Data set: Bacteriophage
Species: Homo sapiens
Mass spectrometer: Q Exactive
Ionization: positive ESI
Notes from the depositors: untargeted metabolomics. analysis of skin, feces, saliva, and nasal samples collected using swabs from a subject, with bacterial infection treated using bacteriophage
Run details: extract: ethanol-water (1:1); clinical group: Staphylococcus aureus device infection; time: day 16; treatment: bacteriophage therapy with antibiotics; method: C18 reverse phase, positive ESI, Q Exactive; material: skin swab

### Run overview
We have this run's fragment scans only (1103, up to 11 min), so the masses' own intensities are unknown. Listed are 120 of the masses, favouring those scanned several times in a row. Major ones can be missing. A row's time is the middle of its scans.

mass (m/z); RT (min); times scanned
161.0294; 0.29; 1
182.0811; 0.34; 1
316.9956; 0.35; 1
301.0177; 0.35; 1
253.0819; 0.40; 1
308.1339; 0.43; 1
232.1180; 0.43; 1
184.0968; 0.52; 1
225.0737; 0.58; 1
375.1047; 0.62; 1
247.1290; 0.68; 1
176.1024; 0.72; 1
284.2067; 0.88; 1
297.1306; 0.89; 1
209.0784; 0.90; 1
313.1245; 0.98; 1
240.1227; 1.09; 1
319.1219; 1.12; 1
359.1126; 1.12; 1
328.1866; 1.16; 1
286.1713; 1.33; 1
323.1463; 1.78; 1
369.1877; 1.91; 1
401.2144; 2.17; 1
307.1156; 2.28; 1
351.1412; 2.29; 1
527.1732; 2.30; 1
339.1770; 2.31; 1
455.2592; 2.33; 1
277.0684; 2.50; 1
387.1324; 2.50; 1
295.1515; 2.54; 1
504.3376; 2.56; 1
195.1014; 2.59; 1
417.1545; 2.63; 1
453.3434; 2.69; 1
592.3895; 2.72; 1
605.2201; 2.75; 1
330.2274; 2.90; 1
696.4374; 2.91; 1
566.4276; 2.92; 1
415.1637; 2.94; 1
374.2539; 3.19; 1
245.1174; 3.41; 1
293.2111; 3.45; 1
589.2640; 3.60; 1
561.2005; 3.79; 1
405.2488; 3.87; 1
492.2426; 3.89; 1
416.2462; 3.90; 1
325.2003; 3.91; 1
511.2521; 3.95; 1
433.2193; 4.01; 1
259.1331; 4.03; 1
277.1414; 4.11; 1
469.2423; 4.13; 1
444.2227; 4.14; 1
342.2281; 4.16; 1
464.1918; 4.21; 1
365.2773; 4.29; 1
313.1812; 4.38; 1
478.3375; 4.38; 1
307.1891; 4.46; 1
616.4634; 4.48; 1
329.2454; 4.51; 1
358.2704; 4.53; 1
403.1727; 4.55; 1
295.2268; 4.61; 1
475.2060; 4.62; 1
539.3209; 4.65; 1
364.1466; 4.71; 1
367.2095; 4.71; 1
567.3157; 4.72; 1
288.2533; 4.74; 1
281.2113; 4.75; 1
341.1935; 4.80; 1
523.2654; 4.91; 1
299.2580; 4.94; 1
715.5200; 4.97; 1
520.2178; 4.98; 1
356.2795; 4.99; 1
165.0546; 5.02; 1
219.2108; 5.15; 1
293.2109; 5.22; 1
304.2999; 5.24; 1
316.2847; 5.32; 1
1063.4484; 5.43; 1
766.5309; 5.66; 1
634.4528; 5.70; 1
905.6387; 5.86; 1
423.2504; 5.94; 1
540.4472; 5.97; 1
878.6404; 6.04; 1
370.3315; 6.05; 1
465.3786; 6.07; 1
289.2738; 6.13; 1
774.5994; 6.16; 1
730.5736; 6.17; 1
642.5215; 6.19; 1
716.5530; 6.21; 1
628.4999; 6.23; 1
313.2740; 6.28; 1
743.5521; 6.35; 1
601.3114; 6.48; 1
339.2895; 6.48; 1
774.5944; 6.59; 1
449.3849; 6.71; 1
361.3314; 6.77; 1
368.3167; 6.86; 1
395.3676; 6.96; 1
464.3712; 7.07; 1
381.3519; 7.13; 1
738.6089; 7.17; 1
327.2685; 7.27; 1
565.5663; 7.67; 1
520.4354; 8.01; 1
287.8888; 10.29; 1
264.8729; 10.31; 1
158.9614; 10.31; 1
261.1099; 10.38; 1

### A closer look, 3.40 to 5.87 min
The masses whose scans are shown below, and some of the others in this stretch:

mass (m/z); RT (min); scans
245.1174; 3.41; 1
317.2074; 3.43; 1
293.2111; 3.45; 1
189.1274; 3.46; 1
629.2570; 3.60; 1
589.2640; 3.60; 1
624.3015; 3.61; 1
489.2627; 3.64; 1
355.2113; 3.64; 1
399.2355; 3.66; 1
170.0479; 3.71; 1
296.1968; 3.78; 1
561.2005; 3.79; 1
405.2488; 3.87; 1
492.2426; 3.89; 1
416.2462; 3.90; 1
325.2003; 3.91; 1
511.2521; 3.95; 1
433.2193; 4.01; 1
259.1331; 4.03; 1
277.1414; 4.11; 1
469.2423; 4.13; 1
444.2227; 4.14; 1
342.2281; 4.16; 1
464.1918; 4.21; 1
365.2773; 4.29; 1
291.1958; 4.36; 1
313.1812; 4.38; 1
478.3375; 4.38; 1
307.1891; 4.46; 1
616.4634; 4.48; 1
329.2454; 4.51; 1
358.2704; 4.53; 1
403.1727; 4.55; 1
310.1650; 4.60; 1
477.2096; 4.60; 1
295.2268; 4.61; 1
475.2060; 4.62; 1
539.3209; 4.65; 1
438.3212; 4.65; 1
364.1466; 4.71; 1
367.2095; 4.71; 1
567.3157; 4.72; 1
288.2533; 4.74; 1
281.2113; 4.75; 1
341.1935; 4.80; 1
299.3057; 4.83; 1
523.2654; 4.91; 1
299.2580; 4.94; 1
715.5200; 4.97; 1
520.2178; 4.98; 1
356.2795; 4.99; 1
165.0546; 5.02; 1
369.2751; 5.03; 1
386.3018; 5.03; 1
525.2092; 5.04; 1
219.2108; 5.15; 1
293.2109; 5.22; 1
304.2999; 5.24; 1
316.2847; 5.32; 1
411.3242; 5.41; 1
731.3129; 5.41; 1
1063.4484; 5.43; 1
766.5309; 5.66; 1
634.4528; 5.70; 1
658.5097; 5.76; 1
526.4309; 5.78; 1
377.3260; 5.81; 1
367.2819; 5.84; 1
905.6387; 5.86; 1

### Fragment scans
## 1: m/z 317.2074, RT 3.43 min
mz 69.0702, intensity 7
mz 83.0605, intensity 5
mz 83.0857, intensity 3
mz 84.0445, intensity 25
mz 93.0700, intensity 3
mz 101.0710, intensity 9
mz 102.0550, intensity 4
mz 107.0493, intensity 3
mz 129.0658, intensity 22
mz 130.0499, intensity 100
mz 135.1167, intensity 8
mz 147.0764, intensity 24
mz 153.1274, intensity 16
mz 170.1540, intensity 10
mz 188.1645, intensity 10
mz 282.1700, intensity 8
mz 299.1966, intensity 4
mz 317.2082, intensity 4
C15H29N2O5+; most likely C15H28N2O5 as [M+H]+. No structure assigned. (p = 1.00).
Structure candidates for C15H28N2O5 [M+H]+, most likely first:
  12% 3-hydroxydecanoyl glutamine, CCCCCCCC(O)CC(=O)NC(CCC(N)=O)C(=O)O (in silico)
  3% NC(=O)CCC(NC(=O)CCCCCCCCCO)C(=O)O (in silico)
  85% something else
Peaks:
  69.0702 C5H9+
  83.0605 C4H7N2+
  84.0445 C4H6NO+
  101.0710 C4H9N2O+
  129.0658 C5H9N2O2+ loss of C10H20O3
  130.0499 C5H8NO3+ loss of C10H21NO2
  135.1167 C10H15+ loss of C5H14N2O5
  147.0764 C5H11N2O3+ loss of C10H18O2
  153.1274 C10H17O+ loss of C5H12N2O4
  170.1540 C10H20NO+ loss of C5H9NO4
  188.1645 C10H22NO2+ loss of C5H7NO3
  282.1700 C15H24NO4+ loss of H2O + NH3
  317.2082 C15H29N2O5+ (precursor)

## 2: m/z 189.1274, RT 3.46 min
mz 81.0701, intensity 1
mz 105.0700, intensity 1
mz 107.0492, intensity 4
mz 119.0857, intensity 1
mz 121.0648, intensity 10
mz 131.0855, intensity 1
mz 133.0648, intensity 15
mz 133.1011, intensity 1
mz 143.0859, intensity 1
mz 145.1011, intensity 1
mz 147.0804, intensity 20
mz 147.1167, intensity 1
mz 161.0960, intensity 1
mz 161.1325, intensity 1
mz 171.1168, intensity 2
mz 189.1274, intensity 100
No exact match. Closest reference: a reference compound, Cc1ccc2c(c1)C1(C(C)C)CCC2(C)OO1 ([M+H-H2O]+ 215.1430), shifted by -26.0157 (-C2H2). 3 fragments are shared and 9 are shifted. That gives C13H17O+. The scaffold is a hypothesis.
Peaks:
  81.0701 C6H9+ loss of C7H8O
  105.0700 C8H9+ loss of C5H8O
  119.0857 C9H11+ loss of C4H6O
  121.0648 C8H9O+ loss of C5H8
  131.0855 C10H11+ loss of C3H6O
  133.0648 C9H9O+ loss of C4H8
  133.1011 C10H13+ loss of C3H4O
  145.1011 C11H13+ loss of C2H4O
  147.0804 C10H11O+ loss of C3H6
  147.1167 C11H15+ loss of C2H2O
  161.0960 C11H13O+ loss of C2H4
  161.1325 C12H17+ loss of CO
  171.1168 C13H15+ loss of H2O
  189.1274 C13H17O+ (precursor)

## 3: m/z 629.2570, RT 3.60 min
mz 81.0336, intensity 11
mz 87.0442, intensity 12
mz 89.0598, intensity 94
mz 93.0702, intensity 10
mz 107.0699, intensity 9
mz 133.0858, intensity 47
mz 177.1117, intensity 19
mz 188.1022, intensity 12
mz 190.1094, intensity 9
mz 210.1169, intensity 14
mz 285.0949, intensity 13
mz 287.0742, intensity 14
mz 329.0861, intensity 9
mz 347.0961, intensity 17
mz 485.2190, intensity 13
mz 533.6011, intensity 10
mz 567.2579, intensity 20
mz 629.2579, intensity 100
C31H42NaO12+; most likely C31H42O12 as [M+Na]+. No structure assigned. (p = 0.94).
Peaks:
  81.0336 C5H5O+
  87.0442 C4H7O2+
  89.0598 C4H9O2+
  93.0702 C7H9+
  107.0699 C4H11O3+
  133.0858 C6H13O3+
  177.1117 C8H17O4+
  285.0949 C11H18NaO7+
  287.0742 C10H16NaO8+
  329.0861 C14H17O9+
  347.0961 C12H20NaO10+
  485.2190 C27H33O8+ loss of C4H9NaO4
  567.2579 C30H40NaO9+ loss of CH2O3
  629.2579 C31H42NaO12+ (precursor)

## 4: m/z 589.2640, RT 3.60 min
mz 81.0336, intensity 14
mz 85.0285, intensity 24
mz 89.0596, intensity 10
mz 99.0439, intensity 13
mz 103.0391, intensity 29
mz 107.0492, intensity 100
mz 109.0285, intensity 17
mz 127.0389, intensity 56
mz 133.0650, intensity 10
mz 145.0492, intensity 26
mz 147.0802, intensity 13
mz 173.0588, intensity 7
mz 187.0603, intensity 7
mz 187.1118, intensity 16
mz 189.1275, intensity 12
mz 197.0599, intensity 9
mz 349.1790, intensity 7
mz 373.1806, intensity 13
Composition C31H41O11+; not identified further. (p = 0.92).
Peaks:
  81.0336 C5H5O+
  85.0285 C4H5O2+
  89.0596 C4H9O2+
  99.0439 C5H7O2+
  103.0391 C4H7O3+
  107.0492 C7H7O+
  109.0285 C6H5O2+
  127.0389 C6H7O3+
  133.0650 C9H9O+
  145.0492 C6H9O4+
  147.0802 C10H11O+
  187.0603 C8H11O5+
  187.1118 C13H15O+
  189.1275 C13H17O+
  197.0599 C13H9O2+
  349.1790 C23H25O3+

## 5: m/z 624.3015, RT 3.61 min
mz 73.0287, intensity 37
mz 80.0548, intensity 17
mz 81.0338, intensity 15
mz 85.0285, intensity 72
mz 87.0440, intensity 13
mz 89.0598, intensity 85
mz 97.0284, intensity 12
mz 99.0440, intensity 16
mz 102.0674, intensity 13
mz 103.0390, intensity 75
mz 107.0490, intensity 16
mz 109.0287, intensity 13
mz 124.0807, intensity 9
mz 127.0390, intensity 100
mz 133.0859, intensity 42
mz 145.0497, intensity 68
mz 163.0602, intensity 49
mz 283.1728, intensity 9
Elutes with scan 3, and together they fit one molecule, C31H42O12, as [M+Na]+ there and [M+NH4]+ here. The ion is then C31H46NO12+.
Structure candidates for C31H42O12 [M+NH4]+, most likely first:
  15% CC(O)(CC(=O)O)CC(=O)OCC1OC(OC(CCCCc2ccc(O)cc2)CCc2ccc(O)cc2)C(O)C(O)C1O (in silico)
  85% something else
Peaks:
  73.0287 C3H5O2+
  81.0338 C5H5O+
  85.0285 C4H5O2+
  87.0440 C4H7O2+
  89.0598 C4H9O2+
  97.0284 C5H5O2+
  99.0440 C5H7O2+
  103.0390 C4H7O3+
  107.0490 C7H7O+
  109.0287 C6H5O2+
  127.0390 C6H7O3+
  133.0859 C6H13O3+
  145.0497 C6H9O4+
  163.0602 C6H11O5+

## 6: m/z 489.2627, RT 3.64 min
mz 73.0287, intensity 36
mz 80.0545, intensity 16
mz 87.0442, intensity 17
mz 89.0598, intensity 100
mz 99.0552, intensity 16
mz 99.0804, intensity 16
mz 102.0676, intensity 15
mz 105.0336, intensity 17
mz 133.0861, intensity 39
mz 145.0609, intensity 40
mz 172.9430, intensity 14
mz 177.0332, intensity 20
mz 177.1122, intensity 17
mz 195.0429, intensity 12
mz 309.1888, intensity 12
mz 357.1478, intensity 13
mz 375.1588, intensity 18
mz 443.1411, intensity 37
Ranked ion formulas (unconfirmed): C23H41N2O7S+ 0.55. Assuming C23H41N2O7S+: peaks explained: 375.1588 C16H27N2O6S+, 357.1478 C16H25N2O5S+, 309.1888 C18H29O2S+, 195.0429 C5H11N2O4S+, 177.1122 C8H17O4+, 145.0609 C5H9N2O3+, 133.0861 C6H13O3+, 105.0336 C7H5O+, 99.0804 C6H11O+, 99.0552 C4H7N2O+, 89.0598 C4H9O2+, 87.0442 C4H7O2+, 73.0287 C3H5O2+. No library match.

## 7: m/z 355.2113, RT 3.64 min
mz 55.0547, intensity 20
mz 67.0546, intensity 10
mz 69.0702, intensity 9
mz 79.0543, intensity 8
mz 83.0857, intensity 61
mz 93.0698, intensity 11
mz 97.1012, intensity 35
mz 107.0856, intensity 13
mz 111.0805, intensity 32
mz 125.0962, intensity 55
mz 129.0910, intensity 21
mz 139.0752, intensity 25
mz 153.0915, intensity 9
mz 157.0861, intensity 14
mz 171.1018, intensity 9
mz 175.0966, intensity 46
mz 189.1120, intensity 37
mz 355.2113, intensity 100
Ion formula probably C19H31O6+. (p = 0.88).
Peaks:
  55.0547 C4H7+
  67.0546 C5H7+
  69.0702 C5H9+
  79.0543 C6H7+
  83.0857 C6H11+
  93.0698 C7H9+
  97.1012 C7H13+
  107.0856 C8H11+
  111.0805 C7H11O+
  125.0962 C8H13O+
  129.0910 C7H13O2+
  139.0752 C8H11O2+
  153.0915 C9H13O2+
  157.0861 C8H13O3+ loss of C11H18O3
  171.1018 C9H15O3+ loss of C10H16O3
  175.0966 C8H15O4+ loss of C11H16O2
  189.1120 C9H17O4+ loss of C10H14O2
  355.2113 C19H31O6+ (precursor)

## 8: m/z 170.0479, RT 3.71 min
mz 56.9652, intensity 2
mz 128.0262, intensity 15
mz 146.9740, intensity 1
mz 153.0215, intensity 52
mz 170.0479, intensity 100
C7H9ClN3+; most likely C7H8ClN3 as [M+H]+. No structure assigned. (p = 0.94).
Structure candidates for C7H8ClN3 [M+H]+, most likely first:
  39% 4-chlorophenylguanidine, N=C(N)Nc1ccc(Cl)cc1
  5% 2-(3-chlorophenyl)guanidine, NC(N)=Nc1cccc(Cl)c1
  56% something else
Peaks:
  128.0262 C6H7ClN+ loss of CH2N2
  153.0215 C7H6ClN2+ loss of NH3
  170.0479 C7H9ClN3+ (precursor)

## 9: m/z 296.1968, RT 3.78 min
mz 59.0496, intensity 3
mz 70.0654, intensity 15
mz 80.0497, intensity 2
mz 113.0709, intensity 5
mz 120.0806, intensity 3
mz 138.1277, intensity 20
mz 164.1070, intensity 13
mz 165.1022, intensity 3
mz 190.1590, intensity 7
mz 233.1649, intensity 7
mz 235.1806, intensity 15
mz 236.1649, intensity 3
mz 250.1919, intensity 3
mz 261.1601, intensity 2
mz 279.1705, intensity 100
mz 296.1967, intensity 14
C15H26N3O3+; most likely C15H25N3O3 as [M+H]+. No structure assigned. (p = 0.73).
Peaks:
  70.0654 C4H8N+
  113.0709 C5H9N2O+ loss of C10H17NO2
  138.1277 C9H16N+ loss of C6H10N2O3
  164.1070 C10H14NO+ loss of C5H12N2O2
  190.1590 C13H20N+ loss of C2H6N2O3
  233.1649 C14H21N2O+ loss of CH5NO2
  235.1806 C14H23N2O+ loss of CH3NO2
  279.1705 C15H23N2O3+ loss of NH3
  296.1967 C15H26N3O3+ (precursor)

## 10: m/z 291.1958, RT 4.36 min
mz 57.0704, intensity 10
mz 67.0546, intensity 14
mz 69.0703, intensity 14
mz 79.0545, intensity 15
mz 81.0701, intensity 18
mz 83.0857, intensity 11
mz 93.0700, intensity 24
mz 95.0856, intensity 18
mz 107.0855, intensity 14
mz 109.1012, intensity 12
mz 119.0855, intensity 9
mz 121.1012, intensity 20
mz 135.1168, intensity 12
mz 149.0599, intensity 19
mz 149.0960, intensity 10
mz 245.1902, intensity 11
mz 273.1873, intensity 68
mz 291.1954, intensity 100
Composition C18H27O3+; not identified further. (p = 1.00).
Peaks:
  57.0704 C4H9+
  67.0546 C5H7+
  69.0703 C5H9+
  79.0545 C6H7+
  81.0701 C6H9+
  83.0857 C6H11+
  93.0700 C7H9+ loss of C11H18O3
  95.0856 C7H11+ loss of C11H16O3
  107.0855 C8H11+ loss of C10H16O3
  109.1012 C8H13+ loss of C10H14O3
  119.0855 C9H11+ loss of C9H16O3
  121.1012 C9H13+ loss of C9H14O3
  135.1168 C10H15+ loss of C8H12O3
  149.0599 C9H9O2+ loss of C9H18O
  149.0960 C10H13O+ loss of C8H14O2
  245.1902 C17H25O+ loss of CH2O2
  291.1954 C18H27O3+ (precursor)

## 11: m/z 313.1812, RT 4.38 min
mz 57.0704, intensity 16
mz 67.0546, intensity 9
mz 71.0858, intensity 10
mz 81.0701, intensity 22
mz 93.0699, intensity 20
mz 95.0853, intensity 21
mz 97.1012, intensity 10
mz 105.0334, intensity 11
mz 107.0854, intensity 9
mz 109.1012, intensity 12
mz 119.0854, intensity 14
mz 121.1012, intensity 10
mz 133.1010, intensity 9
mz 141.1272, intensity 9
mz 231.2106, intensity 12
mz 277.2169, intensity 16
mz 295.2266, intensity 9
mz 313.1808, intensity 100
Low-mass fragments fit 141.1272 C9H17O+, 133.1010 C10H13+, 121.1012 C9H13+, 119.0854 C9H11+, 109.1012 C8H13+, 107.0854 C8H11+, 97.1012 C7H13+, 95.0853 C7H11+, 93.0699 C7H9+, 81.0701 C6H9+, 71.0858 C5H11+, 67.0546 C5H7+, 57.0704 C4H9+. Formula: undetermined. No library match.

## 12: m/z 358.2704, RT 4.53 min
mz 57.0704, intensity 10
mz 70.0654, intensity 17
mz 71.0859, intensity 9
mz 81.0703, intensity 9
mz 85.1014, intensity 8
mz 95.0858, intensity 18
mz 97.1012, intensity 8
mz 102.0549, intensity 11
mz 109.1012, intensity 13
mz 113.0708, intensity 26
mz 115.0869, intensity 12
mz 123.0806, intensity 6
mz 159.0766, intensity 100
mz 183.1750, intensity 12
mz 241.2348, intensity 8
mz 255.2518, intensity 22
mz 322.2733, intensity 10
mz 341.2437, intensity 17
Level 3: C18H35N3O4 | [M+H]+ | Citrulline-C12:0 or isomer | C(CCCCCC)CCCCC(=O)NC(CCCNC(N)=O)C(=O)O Chain, branch and double-bond positions are not determined.
Peaks:
  81.0703 C6H9+
  85.1014 C6H13+
  95.0858 C7H11+
  97.1012 C7H13+
  109.1012 C8H13+
  113.0708 C5H9N2O+
  115.0869 C5H11N2O+
  159.0766 C6H11N2O3+ loss of C12H25NO
  183.1750 C12H23O+ loss of C6H13N3O3
  341.2437 C18H33N2O4+ loss of NH3

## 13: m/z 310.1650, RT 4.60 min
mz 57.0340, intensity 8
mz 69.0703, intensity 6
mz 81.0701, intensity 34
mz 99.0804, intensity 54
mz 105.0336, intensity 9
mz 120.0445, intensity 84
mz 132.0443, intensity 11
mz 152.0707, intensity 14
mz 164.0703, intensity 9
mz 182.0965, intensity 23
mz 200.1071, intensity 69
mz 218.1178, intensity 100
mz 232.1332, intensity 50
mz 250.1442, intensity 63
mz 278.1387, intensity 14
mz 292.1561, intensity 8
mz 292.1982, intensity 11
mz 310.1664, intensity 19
Composition C16H24NO5+; not identified further. (p = 1.00).
Peaks:
  57.0340 C3H5O+
  69.0703 C5H9+
  81.0701 C6H9+
  99.0804 C6H11O+
  105.0336 C7H5O+
  120.0445 C7H6NO+ loss of C9H18O4
  132.0443 C8H6NO+ loss of C8H18O4
  152.0707 C8H10NO2+ loss of C8H14O3
  164.0703 C9H10NO2+ loss of C7H14O3
  182.0965 C13H12N+
  200.1071 C13H14NO+
  218.1178 C13H16NO2+ loss of C3H8O3
  232.1332 C14H18NO2+ loss of C2H6O3
  250.1442 C14H20NO3+ loss of C2H4O2
  278.1387 C15H20NO4+ loss of CH4O
  310.1664 C16H24NO5+ (precursor)

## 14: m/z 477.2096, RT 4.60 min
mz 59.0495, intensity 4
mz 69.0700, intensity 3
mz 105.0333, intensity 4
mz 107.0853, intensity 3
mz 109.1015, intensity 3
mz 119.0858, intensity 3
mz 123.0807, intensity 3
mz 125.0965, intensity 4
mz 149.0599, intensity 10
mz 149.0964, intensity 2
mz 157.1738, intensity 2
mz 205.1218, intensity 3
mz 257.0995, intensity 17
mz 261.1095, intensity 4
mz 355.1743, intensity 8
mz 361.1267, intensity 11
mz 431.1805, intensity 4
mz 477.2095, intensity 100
C23H34NaO9+; most likely C23H34O9 as [M+Na]+. No structure assigned. (p = 0.92). Class: Benzene and substituted derivatives.
Peaks:
  59.0495 C3H7O+
  69.0700 C5H9+
  105.0333 C7H5O+
  107.0853 C8H11+
  109.1015 C8H13+
  119.0858 C9H11+
  123.0807 C8H11O+
  125.0965 C8H13O+
  149.0599 C9H9O2+
  149.0964 C10H13O+
  205.1218 C13H17O2+
  257.0995 C10H18NaO6+
  261.1095 C13H18NaO4+
  355.1743 C18H27O7+ loss of C5H7NaO2
  361.1267 C17H22NaO7+ loss of C6H12O2
  477.2095 C23H34NaO9+ (precursor)

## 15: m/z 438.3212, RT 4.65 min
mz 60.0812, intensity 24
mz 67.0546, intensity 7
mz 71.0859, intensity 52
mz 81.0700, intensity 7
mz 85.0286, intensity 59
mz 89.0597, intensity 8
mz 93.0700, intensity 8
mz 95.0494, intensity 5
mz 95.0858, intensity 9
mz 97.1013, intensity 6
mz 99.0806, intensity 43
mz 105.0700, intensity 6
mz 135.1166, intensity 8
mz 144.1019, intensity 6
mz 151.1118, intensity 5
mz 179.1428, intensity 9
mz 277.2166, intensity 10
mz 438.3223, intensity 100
Fragments are those of a acylcarnitine. Mass fits CAR 18:3;O, C25H43NO5, as [M+H]+. The places of the oxygens and of any double bond are not determined.
Peaks:
  60.0812 C3H10N+
  67.0546 C5H7+
  71.0859 C5H11+
  81.0700 C6H9+
  85.0286 C4H5O2+
  93.0700 C7H9+
  95.0494 C6H7O+
  95.0858 C7H11+
  97.1013 C7H13+
  99.0806 C6H11O+
  105.0700 C8H9+
  135.1166 C10H15+
  144.1019 C7H14NO2+
  151.1118 C10H15O+
  179.1428 C12H19O+
  277.2166 C18H29O2+ loss of C7H15NO3
  438.3223 C25H44NO5+ (precursor)

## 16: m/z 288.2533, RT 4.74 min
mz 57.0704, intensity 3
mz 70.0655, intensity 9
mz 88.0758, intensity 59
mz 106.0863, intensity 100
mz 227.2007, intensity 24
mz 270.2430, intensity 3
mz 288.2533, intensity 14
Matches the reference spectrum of Lauryl diethanolamide. Formula C16H33NO3, ion [M+H]+, structure CCCCCCCCCCCC(=O)N(CCO)CCO. Chain, branch and double-bond positions are not determined.
Peaks:
  57.0704 C4H9+
  70.0655 C4H8N+
  88.0758 C4H10NO+
  106.0863 C4H12NO2+ loss of C12H22O
  227.2007 C14H27O2+ loss of C2H7NO
  270.2430 C16H32NO2+ loss of H2O
  288.2533 C16H34NO3+ (precursor)

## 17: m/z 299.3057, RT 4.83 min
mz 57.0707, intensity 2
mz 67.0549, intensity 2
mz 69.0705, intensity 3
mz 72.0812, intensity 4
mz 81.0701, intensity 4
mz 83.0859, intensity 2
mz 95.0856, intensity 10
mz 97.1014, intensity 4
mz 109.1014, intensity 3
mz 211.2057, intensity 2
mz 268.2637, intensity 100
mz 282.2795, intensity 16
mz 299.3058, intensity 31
Tentatively N-[3-(methylamino)propyl]tetradecanamide, CCCCCCCCCCCCCC(=O)NCCCNC or a related isomer (C18H38N2O, [M+H]+). (p = 0.65).
Peaks:
  72.0812 C4H10N+
  81.0701 C6H9+
  95.0856 C7H11+
  97.1014 C7H13+
  268.2637 C17H34NO+ loss of CH5N
  282.2795 C18H36NO+ loss of NH3
  299.3058 C18H39N2O+ (precursor)

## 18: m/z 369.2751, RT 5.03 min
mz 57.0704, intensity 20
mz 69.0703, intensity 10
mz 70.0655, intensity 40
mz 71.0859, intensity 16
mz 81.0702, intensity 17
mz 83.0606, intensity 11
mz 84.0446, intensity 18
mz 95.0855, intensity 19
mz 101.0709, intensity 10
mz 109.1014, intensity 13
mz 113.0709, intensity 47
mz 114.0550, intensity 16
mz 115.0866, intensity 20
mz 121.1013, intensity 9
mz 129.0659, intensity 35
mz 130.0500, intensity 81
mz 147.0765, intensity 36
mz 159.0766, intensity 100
C20H37N2O4+; most likely C20H36N2O4 as [M+H]+. No structure assigned. (p = 0.77). Class: Carboxylic acids and derivatives.
Peaks:
  57.0704 C4H9+
  69.0703 C5H9+
  70.0655 C4H8N+
  71.0859 C5H11+
  81.0702 C6H9+
  83.0606 C4H7N2+
  84.0446 C4H6NO+
  95.0855 C7H11+
  101.0709 C4H9N2O+
  109.1014 C8H13+
  113.0709 C5H9N2O+
  114.0550 C5H8NO2+
  115.0866 C5H11N2O+
  121.1013 C9H13+
  129.0659 C5H9N2O2+
  130.0500 C5H8NO3+
  147.0765 C5H11N2O3+
  159.0766 C6H11N2O3+

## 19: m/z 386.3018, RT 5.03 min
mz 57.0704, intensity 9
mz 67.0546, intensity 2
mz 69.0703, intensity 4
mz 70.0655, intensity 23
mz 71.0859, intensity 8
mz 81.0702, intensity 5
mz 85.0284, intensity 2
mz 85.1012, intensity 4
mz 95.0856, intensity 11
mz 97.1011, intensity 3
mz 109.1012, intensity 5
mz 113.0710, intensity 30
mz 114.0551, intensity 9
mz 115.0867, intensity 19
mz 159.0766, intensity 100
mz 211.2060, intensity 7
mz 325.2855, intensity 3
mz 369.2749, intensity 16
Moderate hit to Citrulline-C14:0, CCCCCCCCCCCCCC(=O)NC(CCCNC(N)=O)C(=O)O; C20H39N3O4 as [M+H]+. The formula is firmer than the structure. Chain isomers are possible.
Peaks:
  57.0704 C4H9+
  67.0546 C5H7+
  69.0703 C5H9+
  70.0655 C4H8N+
  71.0859 C5H11+
  81.0702 C6H9+
  85.1012 C6H13+
  95.0856 C7H11+
  97.1011 C7H13+
  109.1012 C8H13+
  113.0710 C5H9N2O+
  114.0551 C5H8NO2+
  115.0867 C5H11N2O+
  159.0766 C6H11N2O3+

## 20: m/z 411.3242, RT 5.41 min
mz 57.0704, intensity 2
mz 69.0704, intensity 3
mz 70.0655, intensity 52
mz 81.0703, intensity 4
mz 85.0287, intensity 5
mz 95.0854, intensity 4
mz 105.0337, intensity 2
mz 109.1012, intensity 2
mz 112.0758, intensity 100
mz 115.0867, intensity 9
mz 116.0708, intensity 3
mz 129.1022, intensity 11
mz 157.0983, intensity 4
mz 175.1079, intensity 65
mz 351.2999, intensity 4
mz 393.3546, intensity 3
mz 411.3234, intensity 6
Low-mass fragments fit 129.1022 C6H13N2O+, 115.0867 C5H11N2O+, 112.0758 C6H10NO+, 70.0655 C4H8N+. Formula: undetermined. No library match.

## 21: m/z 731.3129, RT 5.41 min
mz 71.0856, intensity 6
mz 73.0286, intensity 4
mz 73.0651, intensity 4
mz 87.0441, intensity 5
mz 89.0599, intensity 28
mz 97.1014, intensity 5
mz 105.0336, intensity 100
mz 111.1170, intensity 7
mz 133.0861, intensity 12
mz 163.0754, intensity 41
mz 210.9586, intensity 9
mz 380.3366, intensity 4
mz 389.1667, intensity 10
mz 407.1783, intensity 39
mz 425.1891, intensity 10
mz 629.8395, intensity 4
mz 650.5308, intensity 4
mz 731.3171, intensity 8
Low-mass fragments fit 133.0861 C6H13O3+, 111.1170 C8H15+, 89.0599 C4H9O2+, 87.0441 C4H7O2+, 71.0856 C5H11+. Formula: undetermined. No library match.

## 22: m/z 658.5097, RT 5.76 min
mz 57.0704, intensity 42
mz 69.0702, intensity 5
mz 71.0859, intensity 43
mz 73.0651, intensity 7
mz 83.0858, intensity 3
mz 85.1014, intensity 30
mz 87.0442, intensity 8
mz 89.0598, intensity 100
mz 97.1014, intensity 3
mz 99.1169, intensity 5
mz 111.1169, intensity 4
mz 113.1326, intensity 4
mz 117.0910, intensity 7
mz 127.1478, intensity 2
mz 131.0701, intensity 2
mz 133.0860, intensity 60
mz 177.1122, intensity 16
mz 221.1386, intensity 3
Tentatively C13-Alcohol-10-ethoxylate, CCCCCCCCCCCCCOCCOCCOCCOCCOCCOCCOCCOCCOCCOCCO or a related isomer (C33H68O11, [M+NH4]+). (p = 0.53). Class: Organooxygen compounds.
Structure candidates for C33H68O11 [M+NH4]+, most likely first:
  38% C13-Alcohol-10-ethoxylate, CCCCCCCCCCCCCOCCOCCOCCOCCOCCOCCOCCOCCOCCOCCO
  4% CC(C)CCCCCCCCCCOCCOCCOCCOCCOCCOCCOCCOCCOCCOCCO
  58% something else
Peaks:
  57.0704 C4H9+
  69.0702 C5H9+
  71.0859 C5H11+
  73.0651 C4H9O+
  85.1014 C6H13+
  87.0442 C4H7O2+
  89.0598 C4H9O2+
  99.1169 C7H15+
  117.0910 C6H13O2+
  133.0860 C6H13O3+
  177.1122 C8H17O4+

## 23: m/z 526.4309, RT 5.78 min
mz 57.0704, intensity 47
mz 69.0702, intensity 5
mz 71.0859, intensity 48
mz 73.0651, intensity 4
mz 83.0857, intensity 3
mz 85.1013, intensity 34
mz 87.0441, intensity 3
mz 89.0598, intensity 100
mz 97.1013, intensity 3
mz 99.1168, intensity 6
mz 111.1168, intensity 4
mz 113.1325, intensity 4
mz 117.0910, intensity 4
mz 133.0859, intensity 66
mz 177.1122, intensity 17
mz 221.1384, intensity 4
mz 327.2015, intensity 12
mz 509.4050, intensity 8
Tentatively CCCCCCCCCCCCCOCCOCCOCCOCCOCCOCCOCCO or a related isomer (C27H56O8, [M+NH4]+). (p = 0.69).
Peaks:
  57.0704 C4H9+
  69.0702 C5H9+
  71.0859 C5H11+
  85.1013 C6H13+
  99.1168 C7H15+
  111.1168 C8H15+
  113.1325 C8H17+
  327.2015 C14H31O8+ loss of C13H29N
  509.4050 C27H57O8+ loss of NH3

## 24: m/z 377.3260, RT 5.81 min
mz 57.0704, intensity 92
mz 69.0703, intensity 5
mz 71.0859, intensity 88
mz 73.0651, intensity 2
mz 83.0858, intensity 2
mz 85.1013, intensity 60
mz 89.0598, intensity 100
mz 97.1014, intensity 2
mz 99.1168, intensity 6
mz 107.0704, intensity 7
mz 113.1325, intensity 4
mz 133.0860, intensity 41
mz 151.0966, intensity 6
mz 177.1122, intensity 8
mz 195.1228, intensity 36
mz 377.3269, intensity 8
Tentatively 2-[2-[2-(2-tridecoxyethoxy)ethoxy]ethoxy]ethanol, CCCCCCCCCCCCCOCCOCCOCCOCCO or a related isomer (C21H44O5, [M+H]+). (p = 0.58).
Peaks:
  57.0704 C4H9+
  69.0703 C5H9+
  71.0859 C5H11+
  85.1013 C6H13+
  99.1168 C7H15+
  107.0704 C4H11O3+
  151.0966 C6H15O4+
  195.1228 C8H19O5+ loss of C13H26
  377.3269 C21H45O5+ (precursor)

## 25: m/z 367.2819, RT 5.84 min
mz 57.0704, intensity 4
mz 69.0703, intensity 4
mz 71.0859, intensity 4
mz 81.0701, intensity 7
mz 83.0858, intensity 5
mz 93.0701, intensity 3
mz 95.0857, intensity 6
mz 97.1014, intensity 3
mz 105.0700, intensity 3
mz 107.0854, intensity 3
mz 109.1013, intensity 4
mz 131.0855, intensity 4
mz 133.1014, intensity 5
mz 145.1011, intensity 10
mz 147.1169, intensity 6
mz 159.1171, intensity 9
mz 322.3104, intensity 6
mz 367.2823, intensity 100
Low-mass fragments fit 159.1171 C12H15+, 147.1169 C11H15+, 145.1011 C11H13+, 133.1014 C10H13+, 131.0855 C10H11+, 109.1013 C8H13+, 107.0854 C8H11+, 105.0700 C8H9+, 97.1014 C7H13+, 95.0857 C7H11+, 93.0701 C7H9+, 83.0858 C6H11+, 81.0701 C6H9+, 71.0859 C5H11+, 69.0703 C5H9+, 57.0704 C4H9+. Ranked ion formulas (unconfirmed): C20H40NaO4+ 0.09. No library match. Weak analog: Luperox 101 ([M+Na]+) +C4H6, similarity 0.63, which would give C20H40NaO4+.

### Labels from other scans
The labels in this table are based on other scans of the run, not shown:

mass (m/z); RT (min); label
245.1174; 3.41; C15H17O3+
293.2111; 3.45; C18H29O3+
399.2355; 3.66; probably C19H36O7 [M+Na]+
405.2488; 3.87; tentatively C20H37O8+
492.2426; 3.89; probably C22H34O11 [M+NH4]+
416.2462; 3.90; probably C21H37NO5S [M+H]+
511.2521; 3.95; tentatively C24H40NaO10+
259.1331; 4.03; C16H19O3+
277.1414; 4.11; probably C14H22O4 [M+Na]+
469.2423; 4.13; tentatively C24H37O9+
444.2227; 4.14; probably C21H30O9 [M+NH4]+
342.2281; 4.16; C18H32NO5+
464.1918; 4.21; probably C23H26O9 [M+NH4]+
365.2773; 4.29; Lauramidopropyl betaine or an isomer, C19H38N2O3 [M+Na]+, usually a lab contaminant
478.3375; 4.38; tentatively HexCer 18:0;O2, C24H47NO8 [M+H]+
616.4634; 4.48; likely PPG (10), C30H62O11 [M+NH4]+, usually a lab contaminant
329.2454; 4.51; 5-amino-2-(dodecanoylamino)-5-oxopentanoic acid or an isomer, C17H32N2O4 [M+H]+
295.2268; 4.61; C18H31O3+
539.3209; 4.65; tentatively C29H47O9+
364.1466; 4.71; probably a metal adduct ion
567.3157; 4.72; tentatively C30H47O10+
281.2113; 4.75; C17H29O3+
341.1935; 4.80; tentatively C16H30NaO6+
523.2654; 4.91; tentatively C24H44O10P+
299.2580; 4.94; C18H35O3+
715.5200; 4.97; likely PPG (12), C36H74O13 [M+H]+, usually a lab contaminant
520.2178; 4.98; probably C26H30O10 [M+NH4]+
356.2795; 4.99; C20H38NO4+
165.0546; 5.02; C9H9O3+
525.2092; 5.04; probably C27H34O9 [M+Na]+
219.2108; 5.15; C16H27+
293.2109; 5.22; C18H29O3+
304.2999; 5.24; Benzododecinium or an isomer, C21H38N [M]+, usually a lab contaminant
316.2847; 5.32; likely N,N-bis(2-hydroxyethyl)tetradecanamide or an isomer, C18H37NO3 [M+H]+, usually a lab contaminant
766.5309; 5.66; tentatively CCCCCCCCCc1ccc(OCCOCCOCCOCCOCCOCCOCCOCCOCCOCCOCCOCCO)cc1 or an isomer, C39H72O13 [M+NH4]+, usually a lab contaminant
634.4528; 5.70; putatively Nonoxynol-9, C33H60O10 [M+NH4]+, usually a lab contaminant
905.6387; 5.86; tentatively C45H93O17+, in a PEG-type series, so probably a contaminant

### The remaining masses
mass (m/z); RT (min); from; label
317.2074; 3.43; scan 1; probably C15H28N2O5 [M+H]+
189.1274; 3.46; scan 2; C13H17O+
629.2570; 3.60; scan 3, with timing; probably [M+Na]+ of the molecule that gives 624.3015 (C31H42O12)
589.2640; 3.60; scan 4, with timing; probably [M+H-H2O]+ of the molecule that gives 624.3015 (C31H42O12)
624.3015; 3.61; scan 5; probably C31H42O12 [M+NH4]+
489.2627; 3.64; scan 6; unlabelled
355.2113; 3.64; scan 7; tentatively C19H31O6+
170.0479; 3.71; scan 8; probably C7H8ClN3 [M+H]+
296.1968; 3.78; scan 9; probably C15H25N3O3 [M+H]+
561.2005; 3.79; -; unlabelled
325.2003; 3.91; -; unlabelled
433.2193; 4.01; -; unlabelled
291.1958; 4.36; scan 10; C18H27O3+
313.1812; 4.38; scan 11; unlabelled
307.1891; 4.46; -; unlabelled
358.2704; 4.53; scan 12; tentatively Citrulline-C12:0 or an isomer, C18H35N3O4 [M+H]+
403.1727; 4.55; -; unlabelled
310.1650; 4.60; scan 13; C16H24NO5+
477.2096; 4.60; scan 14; probably C23H34O9 [M+Na]+
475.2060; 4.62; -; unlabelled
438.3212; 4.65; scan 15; CAR 18:3;O, C25H43NO5 [M+H]+
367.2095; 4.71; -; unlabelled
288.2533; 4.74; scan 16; putatively Lauryl diethanolamide or an isomer, C16H33NO3 [M+H]+, usually a lab contaminant
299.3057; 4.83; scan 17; tentatively N-[3-(methylamino)propyl]tetradecanamide or an isomer, C18H38N2O [M+H]+, usually a lab contaminant
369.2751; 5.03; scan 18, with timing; probably [M+H-NH3]+ of the molecule that gives 386.3018 (tentatively Citrulline-C14:0 or an isomer)
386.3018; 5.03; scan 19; tentatively Citrulline-C14:0 or an isomer, C20H39N3O4 [M+H]+
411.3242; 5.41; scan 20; unlabelled
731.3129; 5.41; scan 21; unlabelled
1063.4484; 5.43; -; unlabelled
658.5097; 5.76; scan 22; tentatively C13-Alcohol-10-ethoxylate or an isomer, C33H68O11 [M+NH4]+, usually a lab contaminant
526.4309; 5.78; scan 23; tentatively CCCCCCCCCCCCCOCCOCCOCCOCCOCCOCCOCCO or an isomer, C27H56O8 [M+NH4]+, usually a lab contaminant
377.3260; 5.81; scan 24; tentatively 2-[2-[2-(2-tridecoxyethoxy)ethoxy]ethoxy]ethanol or an isomer, C21H44O5 [M+H]+, usually a lab contaminant
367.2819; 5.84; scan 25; unlabelled

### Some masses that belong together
- At 3.61 min, 3 masses probably come from one molecule, C31H42O12: 624.3015 [M+NH4]+, 629.2570 [M+Na]+ and 589.2640 [M+H-H2O]+.
- At 5.03 min, 2 masses probably come from one molecule, tentatively Citrulline-C14:0 or an isomer (C20H39N3O4): 386.3018 [M+H]+ and 369.2751 [M+H-NH3]+.